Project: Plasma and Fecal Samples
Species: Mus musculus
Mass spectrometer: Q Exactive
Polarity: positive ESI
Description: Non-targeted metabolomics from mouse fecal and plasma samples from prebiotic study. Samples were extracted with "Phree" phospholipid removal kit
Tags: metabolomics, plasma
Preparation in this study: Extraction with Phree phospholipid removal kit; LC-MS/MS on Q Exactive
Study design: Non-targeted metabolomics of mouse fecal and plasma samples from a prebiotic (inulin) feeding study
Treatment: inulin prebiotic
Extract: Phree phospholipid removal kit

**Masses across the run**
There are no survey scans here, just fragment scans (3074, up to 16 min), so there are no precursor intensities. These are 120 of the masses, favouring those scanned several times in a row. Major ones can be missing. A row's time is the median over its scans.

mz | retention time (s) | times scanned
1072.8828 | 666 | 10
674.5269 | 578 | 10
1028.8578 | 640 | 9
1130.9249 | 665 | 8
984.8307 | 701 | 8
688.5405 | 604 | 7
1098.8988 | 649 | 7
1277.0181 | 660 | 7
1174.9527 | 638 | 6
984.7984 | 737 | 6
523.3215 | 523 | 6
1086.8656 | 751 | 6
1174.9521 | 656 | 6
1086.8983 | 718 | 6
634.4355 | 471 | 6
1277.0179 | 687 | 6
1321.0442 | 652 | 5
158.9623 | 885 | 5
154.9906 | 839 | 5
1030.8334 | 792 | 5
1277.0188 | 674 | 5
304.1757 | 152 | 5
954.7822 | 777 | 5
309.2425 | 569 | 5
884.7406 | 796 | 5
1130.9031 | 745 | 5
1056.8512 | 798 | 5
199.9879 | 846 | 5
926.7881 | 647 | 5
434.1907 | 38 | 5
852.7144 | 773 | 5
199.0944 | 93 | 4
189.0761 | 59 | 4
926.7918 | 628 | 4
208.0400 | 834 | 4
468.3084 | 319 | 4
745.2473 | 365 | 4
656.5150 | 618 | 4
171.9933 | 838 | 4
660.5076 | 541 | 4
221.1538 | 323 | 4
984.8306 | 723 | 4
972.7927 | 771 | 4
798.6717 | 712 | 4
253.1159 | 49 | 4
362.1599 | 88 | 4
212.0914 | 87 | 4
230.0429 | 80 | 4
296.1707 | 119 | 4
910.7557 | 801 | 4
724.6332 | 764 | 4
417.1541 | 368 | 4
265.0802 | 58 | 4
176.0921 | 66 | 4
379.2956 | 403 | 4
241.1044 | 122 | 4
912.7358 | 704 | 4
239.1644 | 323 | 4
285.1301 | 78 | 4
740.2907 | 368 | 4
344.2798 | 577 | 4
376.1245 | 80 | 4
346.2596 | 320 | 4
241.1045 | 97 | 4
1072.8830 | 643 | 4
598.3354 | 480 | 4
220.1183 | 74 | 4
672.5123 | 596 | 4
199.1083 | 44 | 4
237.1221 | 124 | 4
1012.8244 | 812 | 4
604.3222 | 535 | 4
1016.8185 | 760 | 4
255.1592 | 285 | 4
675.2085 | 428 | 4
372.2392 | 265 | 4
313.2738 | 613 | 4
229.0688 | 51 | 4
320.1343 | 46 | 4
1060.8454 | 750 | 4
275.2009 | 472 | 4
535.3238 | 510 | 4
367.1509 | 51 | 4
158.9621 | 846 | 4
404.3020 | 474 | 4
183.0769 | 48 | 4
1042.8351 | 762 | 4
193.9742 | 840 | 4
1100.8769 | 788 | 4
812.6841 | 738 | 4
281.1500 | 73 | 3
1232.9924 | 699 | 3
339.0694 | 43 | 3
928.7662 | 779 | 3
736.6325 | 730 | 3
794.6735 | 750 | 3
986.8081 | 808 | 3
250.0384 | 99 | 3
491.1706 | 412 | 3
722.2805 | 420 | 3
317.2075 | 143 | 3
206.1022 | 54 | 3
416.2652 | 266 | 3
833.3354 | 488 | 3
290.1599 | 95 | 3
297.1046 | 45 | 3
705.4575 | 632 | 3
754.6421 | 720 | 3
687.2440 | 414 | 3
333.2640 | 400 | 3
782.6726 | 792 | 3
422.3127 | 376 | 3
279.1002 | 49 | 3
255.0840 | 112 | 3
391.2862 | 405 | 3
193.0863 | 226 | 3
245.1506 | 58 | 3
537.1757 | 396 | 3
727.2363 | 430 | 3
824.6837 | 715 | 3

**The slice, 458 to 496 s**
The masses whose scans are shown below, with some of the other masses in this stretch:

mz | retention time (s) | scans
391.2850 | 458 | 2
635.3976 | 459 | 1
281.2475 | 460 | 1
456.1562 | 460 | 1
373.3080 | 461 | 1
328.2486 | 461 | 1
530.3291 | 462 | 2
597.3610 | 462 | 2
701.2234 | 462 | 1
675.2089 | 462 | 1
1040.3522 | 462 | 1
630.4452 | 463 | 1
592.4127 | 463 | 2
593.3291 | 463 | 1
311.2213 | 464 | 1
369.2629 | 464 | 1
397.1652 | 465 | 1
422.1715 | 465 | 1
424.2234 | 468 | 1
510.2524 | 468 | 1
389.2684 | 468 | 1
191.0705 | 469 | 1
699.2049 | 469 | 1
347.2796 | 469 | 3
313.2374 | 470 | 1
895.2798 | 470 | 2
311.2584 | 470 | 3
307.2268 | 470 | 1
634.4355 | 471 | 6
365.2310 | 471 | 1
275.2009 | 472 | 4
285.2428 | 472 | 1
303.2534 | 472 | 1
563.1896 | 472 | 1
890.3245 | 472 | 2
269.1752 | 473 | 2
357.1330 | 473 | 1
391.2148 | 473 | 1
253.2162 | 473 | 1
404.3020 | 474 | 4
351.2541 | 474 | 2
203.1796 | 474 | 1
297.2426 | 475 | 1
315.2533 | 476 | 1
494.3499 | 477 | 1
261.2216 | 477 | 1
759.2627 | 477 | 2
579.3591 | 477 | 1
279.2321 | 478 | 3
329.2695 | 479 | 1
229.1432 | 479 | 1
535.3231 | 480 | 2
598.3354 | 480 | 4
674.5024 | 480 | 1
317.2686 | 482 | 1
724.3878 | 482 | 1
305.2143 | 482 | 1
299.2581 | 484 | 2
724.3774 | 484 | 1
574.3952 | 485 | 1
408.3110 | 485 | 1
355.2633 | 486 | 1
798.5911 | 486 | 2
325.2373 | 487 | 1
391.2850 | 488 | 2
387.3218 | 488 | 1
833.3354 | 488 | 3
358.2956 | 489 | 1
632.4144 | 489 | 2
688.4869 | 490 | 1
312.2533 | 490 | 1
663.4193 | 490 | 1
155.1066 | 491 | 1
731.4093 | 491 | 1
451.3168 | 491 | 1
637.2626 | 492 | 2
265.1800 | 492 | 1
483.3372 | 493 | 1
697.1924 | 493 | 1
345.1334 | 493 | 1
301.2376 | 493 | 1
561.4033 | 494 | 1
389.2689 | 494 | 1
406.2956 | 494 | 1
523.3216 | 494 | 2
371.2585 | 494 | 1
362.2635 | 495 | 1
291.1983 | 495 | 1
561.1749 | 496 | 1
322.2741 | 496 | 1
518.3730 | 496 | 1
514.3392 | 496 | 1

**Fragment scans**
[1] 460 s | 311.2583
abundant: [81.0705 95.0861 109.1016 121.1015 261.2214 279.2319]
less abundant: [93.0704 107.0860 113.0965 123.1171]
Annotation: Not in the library, but it fragments like FA 18:2;O offset by +14.0157 = +CH2. Likely C19H34O3, observed as [M+H]+. The scaffold is a hypothesis.

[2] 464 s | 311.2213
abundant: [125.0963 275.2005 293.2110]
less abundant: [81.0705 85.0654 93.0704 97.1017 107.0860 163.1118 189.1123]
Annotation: Ion formula C18H31O4+; adduct and structure open. Class: Fatty Acyls.

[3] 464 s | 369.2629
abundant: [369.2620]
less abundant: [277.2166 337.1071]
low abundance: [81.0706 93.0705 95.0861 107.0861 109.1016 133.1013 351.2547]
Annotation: Fragments with one fitting formula: 109.1016 C8H13+, 107.0861 C8H11+, 95.0861 C7H11+, 93.0705 C7H9+, 81.0706 C6H9+.

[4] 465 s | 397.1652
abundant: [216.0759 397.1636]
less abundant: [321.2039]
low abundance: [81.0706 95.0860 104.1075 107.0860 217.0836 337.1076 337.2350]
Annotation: Fragments with one fitting formula: 107.0860 C8H11+, 104.1075 C5H14NO+, 95.0860 C7H11+, 81.0706 C6H9+. Possible markers: 104.1075 (choline).

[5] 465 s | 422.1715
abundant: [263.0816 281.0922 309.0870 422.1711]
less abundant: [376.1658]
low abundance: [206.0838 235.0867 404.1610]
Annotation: Likely formula C23H23N3O5 ([M+H]+, ion C23H24N3O5+).
Candidates for C23H23N3O5 [M+H]+, with the chance of each: 0.11 CC(C)CC(NC(=O)c1cc2c([nH]c3ccccc32)c(-c2ccc(CO)o2)n1)C(=O)O (in silico); 0.08 CCC(C)C(NC(=O)c1cc2c([nH]c3ccccc32)c(-c2ccc(CO)o2)n1)C(=O)O (in silico); 0.81 something else

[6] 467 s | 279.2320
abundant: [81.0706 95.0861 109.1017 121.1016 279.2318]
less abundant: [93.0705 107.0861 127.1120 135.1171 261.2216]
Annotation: Ion formula C18H31O2+; adduct and structure open. Class: Fatty Acyls.

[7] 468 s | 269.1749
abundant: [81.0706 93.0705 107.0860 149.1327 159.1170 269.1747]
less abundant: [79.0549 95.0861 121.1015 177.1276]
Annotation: Level 3: related to the [M+H]+ ion of 1,4-dioxacyclohexadecane-5,16-dione, O=C1CCCCCCCCCCC(=O)OCCO1, with +C (+12.0000 Da). That gives C15H24O4 ([M+H]+). The link is tentative.

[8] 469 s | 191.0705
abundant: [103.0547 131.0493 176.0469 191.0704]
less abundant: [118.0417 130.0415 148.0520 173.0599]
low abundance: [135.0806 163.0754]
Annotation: Ion formula C11H11O3+; adduct and structure open.

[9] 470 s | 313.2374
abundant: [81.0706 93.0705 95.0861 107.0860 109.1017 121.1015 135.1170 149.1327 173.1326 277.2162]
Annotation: Ion formula C18H33O4+; adduct and structure open.

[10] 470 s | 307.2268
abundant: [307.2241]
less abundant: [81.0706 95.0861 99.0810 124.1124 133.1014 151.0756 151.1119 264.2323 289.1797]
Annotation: Fragments with one fitting formula: 133.1014 C10H13+, 99.0810 C6H11O+, 95.0861 C7H11+, 81.0706 C6H9+.

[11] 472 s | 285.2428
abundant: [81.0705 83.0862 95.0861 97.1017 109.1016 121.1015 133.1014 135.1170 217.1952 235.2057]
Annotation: Ion formula C17H33O3+; adduct and structure open. Class: Fatty Acyls.

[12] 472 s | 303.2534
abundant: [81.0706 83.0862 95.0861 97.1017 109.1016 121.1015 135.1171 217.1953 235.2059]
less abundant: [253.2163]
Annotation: Likely formula C17H34O4 ([M+H]+, ion C17H35O4+). Class: Fatty Acyls.
Candidates for C17H34O4 [M+H]+, with the chance of each: 0.28 methyl 10,16-dihydroxyhexadecanoate, COC(=O)CCCCCCCCC(O)CCCCCCO; 0.14 methyl 9,16-dihydroxyhexadecanoate, COC(=O)CCCCCCCC(O)CCCCCCCO; 0.04 methyl 7,16-dihydroxyhexadecanoate, COC(=O)CCCCCC(O)CCCCCCCCCO; 0.03 methyl 8,16-dihydroxyhexadecanoate, COC(=O)CCCCCCC(O)CCCCCCCCO; 0.51 something else

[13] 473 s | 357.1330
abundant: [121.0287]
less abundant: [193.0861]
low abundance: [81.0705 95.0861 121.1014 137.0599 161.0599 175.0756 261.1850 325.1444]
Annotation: Likely formula C20H20O6 ([M+H]+, ion C20H21O6+).

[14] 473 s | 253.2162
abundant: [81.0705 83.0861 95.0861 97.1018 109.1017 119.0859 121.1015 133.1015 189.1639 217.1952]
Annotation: Ion formula C16H29O2+; adduct and structure open.

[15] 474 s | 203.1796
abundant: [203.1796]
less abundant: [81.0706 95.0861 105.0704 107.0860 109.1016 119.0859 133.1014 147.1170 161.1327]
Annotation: Ion formula C15H23+; adduct and structure open.

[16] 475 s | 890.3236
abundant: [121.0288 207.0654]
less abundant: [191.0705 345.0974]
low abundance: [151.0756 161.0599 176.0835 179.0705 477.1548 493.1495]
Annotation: Likely formula C46H48O17 ([M+NH4]+, ion C46H52NO17+).

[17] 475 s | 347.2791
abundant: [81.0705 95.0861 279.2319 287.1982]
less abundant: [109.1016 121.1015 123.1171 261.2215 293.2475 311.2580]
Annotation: Likely formula C19H38O5 ([M+H]+, ion C19H39O5+). Class: Fatty Acyls.
Candidates for C19H38O5 [M+H]+, with the chance of each: 0.04 methyl 9,10,18-trihydroxyoctadecanoate, COC(=O)CCCCCCCC(O)C(O)CCCCCCCCO; 0.04 9,18-dihydroxy-10-methoxyoctadecanoic acid, COC(CCCCCCCCO)C(O)CCCCCCCC(=O)O; 0.04 10,18-dihydroxy-9-methoxyoctadecanoic acid, COC(CCCCCCCC(=O)O)C(O)CCCCCCCCO; 0.88 something else

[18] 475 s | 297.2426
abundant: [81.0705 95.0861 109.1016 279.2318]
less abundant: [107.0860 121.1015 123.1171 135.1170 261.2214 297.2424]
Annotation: Ion formula C18H33O3+; adduct and structure open.

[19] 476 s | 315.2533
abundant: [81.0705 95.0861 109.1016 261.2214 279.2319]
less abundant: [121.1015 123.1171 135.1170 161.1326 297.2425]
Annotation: Likely formula C18H34O4 ([M+H]+, ion C18H35O4+).
Candidates for C18H34O4 [M+H]+, with the chance of each: 0.10 18-hydroxy-(9,10)-epoxy-octadecanoate, O=C(O)CCCCCCCC1OC1CCCCCCCCO; 0.90 something else

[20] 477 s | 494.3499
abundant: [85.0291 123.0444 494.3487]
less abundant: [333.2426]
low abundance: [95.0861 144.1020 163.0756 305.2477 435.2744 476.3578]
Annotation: Lipid: CAR 21:4;O2 (C28H47NO6, [M+H]+).

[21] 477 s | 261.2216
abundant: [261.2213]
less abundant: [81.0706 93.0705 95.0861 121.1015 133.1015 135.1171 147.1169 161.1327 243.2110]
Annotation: Ion formula C18H29O+; adduct and structure open.

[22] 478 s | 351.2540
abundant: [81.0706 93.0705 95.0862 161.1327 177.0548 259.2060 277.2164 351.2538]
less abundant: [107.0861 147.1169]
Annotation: A weak lead: MG 18:3;O, C21H36O5, [M+H-H2O]+.

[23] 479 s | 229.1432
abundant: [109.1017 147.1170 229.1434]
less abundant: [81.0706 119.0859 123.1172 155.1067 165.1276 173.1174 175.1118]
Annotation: Ion formula C12H21O4+; adduct and structure open.

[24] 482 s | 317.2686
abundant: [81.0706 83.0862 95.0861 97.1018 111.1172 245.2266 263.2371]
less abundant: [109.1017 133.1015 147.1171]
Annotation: Likely formula C18H36O4 ([M+H]+, ion C18H37O4+). Class: Fatty Acyls.

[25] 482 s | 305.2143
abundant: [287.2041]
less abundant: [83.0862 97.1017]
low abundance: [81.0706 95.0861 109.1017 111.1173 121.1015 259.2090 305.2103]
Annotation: Likely formula C16H32O3S ([M+H]+, ion C16H33O3S+).

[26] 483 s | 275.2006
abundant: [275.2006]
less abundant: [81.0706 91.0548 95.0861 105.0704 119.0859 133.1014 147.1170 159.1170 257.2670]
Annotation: Ion formula C18H27O2+; adduct and structure open. Class: Fatty Acyls.

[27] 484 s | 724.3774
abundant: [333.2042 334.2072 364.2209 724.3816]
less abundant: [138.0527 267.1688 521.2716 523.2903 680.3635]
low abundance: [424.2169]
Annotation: Level 4: C41H47F2N7O3 | [M+H]+.

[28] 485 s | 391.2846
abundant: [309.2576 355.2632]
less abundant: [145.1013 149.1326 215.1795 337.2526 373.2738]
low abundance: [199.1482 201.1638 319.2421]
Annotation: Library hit: 12-Ketolithocholic acid; C24H38O4; [M+H]+; C1CC2CC(O)CCC2(C)C2CC(=O)C3(C)C(C(C)CCC(=O)O)CCC3C12. Belongs to Steroids and steroid derivatives.

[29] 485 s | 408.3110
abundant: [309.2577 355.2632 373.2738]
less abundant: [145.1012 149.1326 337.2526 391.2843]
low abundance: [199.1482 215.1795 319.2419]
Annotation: Comes out with scan 28, and the two masses fit one molecule, C24H38O4, as [M+H]+ there and [M+NH4]+ here. Level 3: C24H38O4 | [M+NH4]+ | 12-Ketolithocholic acid or isomer | CC(CCC(=O)O)C1CCC2C3CCC4CC(O)CCC4(C)C3CC(=O)C12C

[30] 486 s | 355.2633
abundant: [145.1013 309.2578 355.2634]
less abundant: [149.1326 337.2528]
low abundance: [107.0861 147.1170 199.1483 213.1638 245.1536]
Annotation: Ion formula C24H35O2+; adduct and structure open. May be an in-source fragment.

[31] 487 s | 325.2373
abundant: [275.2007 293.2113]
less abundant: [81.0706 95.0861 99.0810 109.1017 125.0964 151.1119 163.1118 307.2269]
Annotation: Likely formula C19H32O4 ([M+H]+, ion C19H33O4+).

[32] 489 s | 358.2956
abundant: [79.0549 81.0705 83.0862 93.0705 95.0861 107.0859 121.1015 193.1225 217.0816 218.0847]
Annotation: Ion formula probably C20H40NO4+.

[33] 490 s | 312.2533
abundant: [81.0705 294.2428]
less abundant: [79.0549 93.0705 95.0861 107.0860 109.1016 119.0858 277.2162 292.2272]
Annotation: Ion formula C18H34NO3+; adduct and structure open.

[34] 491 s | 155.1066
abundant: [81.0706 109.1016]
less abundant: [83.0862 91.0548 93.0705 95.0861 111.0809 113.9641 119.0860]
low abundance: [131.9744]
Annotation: Ion formula C9H15O2+; adduct and structure open.

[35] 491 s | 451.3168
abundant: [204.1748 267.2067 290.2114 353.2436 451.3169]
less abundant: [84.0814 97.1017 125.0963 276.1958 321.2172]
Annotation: Likely formula C25H42N2O5 ([M+H]+, ion C25H43N2O5+).

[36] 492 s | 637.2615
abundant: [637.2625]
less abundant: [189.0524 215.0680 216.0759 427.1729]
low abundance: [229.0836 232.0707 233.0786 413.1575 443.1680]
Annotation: Likely formula C33H42O11 ([M+Na]+, ion C33H42NaO11+).

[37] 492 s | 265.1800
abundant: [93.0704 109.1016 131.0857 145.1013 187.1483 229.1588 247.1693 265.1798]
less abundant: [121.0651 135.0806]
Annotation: Ion formula C16H25O3+; adduct and structure open.

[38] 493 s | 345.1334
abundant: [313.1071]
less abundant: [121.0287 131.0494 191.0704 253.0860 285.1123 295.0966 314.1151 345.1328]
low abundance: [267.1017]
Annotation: Ion formula C19H21O6+; adduct and structure open.

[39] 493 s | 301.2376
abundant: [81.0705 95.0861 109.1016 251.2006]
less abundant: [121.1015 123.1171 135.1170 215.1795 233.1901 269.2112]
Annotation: Likely formula C17H32O4 ([M+H]+, ion C17H33O4+).
Candidates for C17H32O4 [M+H]+, with the chance of each: 0.49 methyl 16-hydroxy-9-oxohexadecanoate, COC(=O)CCCCCCCC(=O)CCCCCCCO; 0.05 methyl 16-hydroxy-8-oxohexadecanoate, COC(=O)CCCCCCC(=O)CCCCCCCCO; 0.46 something else

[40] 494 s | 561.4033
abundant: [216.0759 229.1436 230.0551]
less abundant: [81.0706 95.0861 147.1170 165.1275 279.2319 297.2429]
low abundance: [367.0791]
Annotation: Likely formula C30H56O9 ([M+H]+, ion C30H57O9+). This scan alone may not settle the call.

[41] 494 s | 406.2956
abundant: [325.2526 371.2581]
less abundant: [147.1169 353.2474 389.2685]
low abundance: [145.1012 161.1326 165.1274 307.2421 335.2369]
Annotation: Ion formula C24H40NO4+; adduct and structure open.

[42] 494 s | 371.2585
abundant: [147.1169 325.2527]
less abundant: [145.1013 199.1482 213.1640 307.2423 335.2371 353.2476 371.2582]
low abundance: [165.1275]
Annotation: Ion formula C24H35O3+; adduct and structure open. Class: Steroids and steroid derivatives. May be an in-source fragment.

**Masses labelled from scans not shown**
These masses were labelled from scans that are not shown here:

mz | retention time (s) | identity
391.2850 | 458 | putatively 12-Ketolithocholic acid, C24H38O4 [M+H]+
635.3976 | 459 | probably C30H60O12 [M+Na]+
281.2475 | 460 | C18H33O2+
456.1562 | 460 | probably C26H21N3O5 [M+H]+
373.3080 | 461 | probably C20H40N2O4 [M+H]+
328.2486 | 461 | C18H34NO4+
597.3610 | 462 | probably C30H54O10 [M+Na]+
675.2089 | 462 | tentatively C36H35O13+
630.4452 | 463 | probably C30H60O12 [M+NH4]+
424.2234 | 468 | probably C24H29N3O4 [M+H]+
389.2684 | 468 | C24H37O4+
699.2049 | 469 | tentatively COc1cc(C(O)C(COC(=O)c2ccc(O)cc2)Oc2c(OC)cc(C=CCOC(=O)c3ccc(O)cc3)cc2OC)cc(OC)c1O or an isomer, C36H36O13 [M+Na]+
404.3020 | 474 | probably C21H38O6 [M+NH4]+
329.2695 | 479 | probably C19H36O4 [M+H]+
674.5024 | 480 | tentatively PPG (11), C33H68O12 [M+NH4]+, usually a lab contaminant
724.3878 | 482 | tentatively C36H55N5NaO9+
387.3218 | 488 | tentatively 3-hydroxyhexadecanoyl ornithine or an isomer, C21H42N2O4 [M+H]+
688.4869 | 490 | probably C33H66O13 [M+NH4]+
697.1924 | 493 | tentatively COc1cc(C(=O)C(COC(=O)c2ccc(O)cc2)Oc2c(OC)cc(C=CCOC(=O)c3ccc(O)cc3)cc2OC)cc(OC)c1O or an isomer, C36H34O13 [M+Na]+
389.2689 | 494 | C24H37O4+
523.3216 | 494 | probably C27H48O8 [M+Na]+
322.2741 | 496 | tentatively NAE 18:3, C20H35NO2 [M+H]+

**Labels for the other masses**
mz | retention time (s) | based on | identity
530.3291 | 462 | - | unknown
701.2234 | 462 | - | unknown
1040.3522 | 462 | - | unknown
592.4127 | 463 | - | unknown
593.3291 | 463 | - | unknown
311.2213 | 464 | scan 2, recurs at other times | C18H31O4+ (perhaps background, or a peak's tail)
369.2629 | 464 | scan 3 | unknown
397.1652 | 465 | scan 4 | unknown
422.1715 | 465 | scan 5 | probably C23H23N3O5 [M+H]+
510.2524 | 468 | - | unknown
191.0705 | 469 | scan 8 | C11H11O3+
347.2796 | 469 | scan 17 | probably C19H38O5 [M+H]+
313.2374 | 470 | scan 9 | C18H33O4+
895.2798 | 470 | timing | probably [M+Na]+ of the molecule that gives 890.3245 (C46H48O17)
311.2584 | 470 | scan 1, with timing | probably [M+H-2H2O]+ of the molecule that gives 347.2796 (C19H38O5)
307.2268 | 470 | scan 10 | unknown
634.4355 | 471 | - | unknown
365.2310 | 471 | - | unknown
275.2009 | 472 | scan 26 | C18H27O2+
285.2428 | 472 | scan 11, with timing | probably [M+H-H2O]+ of the molecule that gives 303.2534 (C17H34O4)
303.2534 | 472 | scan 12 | probably C17H34O4 [M+H]+
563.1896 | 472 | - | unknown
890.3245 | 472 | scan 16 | probably C46H48O17 [M+NH4]+
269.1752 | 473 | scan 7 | probably C15H24O4 [M+H]+
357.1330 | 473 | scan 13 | probably C20H20O6 [M+H]+
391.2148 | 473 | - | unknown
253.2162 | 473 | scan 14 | C16H29O2+
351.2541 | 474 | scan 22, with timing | tentatively MG 18:3;O, C21H36O5 [M+H-H2O]+, though it may just be [M+H-2H2O]+ of the molecule that gives 404.3020 (C21H38O6)
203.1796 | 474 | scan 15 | C15H23+
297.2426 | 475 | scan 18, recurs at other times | C18H33O3+ (perhaps background, or a peak's tail)
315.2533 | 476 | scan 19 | probably C18H34O4 [M+H]+
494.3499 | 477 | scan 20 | CAR 21:4;O2, C28H47NO6 [M+H]+
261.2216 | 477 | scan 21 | C18H29O+
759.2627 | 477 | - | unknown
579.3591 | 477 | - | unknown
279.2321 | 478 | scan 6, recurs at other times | C18H31O2+ (perhaps background, or a peak's tail)
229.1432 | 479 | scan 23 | C12H21O4+
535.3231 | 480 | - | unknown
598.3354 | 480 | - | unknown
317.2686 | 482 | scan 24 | probably C18H36O4 [M+H]+
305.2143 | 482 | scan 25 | probably C16H32O3S [M+H]+
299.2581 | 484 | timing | probably [M+H-H2O]+ of the molecule that gives 317.2686 (C18H36O4)
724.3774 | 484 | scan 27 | probably C41H47F2N7O3 [M+H]+
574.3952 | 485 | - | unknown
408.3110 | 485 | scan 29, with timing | probably [M+NH4]+ of the molecule that gives 391.2850 (putatively 12-Ketolithocholic acid)
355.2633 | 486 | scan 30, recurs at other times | C24H35O2+ (perhaps background, or a peak's tail)
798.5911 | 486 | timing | probably [2M+NH4]+ of the molecule that gives 391.2850 (putatively 12-Ketolithocholic acid)
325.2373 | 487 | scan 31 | probably C19H32O4 [M+H]+
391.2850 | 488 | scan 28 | putatively 12-Ketolithocholic acid, C24H38O4 [M+H]+
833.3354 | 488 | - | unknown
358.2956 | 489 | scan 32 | tentatively C20H40NO4+
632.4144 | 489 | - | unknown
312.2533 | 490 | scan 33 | C18H34NO3+
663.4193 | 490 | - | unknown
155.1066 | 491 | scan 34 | C9H15O2+
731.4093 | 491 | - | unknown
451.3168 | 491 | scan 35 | probably C25H42N2O5 [M+H]+
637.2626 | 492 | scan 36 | probably C33H42O11 [M+Na]+
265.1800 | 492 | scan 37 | C16H25O3+
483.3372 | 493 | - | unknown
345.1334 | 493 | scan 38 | C19H21O6+
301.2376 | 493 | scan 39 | probably C17H32O4 [M+H]+
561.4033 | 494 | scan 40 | probably C30H56O9 [M+H]+
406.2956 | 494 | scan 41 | C24H40NO4+
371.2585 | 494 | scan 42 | C24H35O3+
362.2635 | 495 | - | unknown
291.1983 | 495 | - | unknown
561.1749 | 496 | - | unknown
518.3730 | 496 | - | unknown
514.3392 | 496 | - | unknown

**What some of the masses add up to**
- At 469 s, 2 masses probably come from one molecule, C19H38O5: 347.2796 [M+H]+ and 311.2584 [M+H-2H2O]+.
- At 472 s, 2 masses probably come from one molecule, C17H34O4: 303.2534 [M+H]+ and 285.2428 [M+H-H2O]+.
- At 472 s, 2 masses probably come from one molecule, C46H48O17: 890.3245 [M+NH4]+ and 895.2798 [M+Na]+.
- At 482 s, 2 masses probably come from one molecule, C18H36O4: 317.2686 [M+H]+ and 299.2581 [M+H-H2O]+.
- At 488 s, 3 masses probably come from one molecule, putatively 12-Ketolithocholic acid (C24H38O4): 391.2850 [M+H]+, 408.3110 [M+NH4]+ and 798.5911 [2M+NH4]+.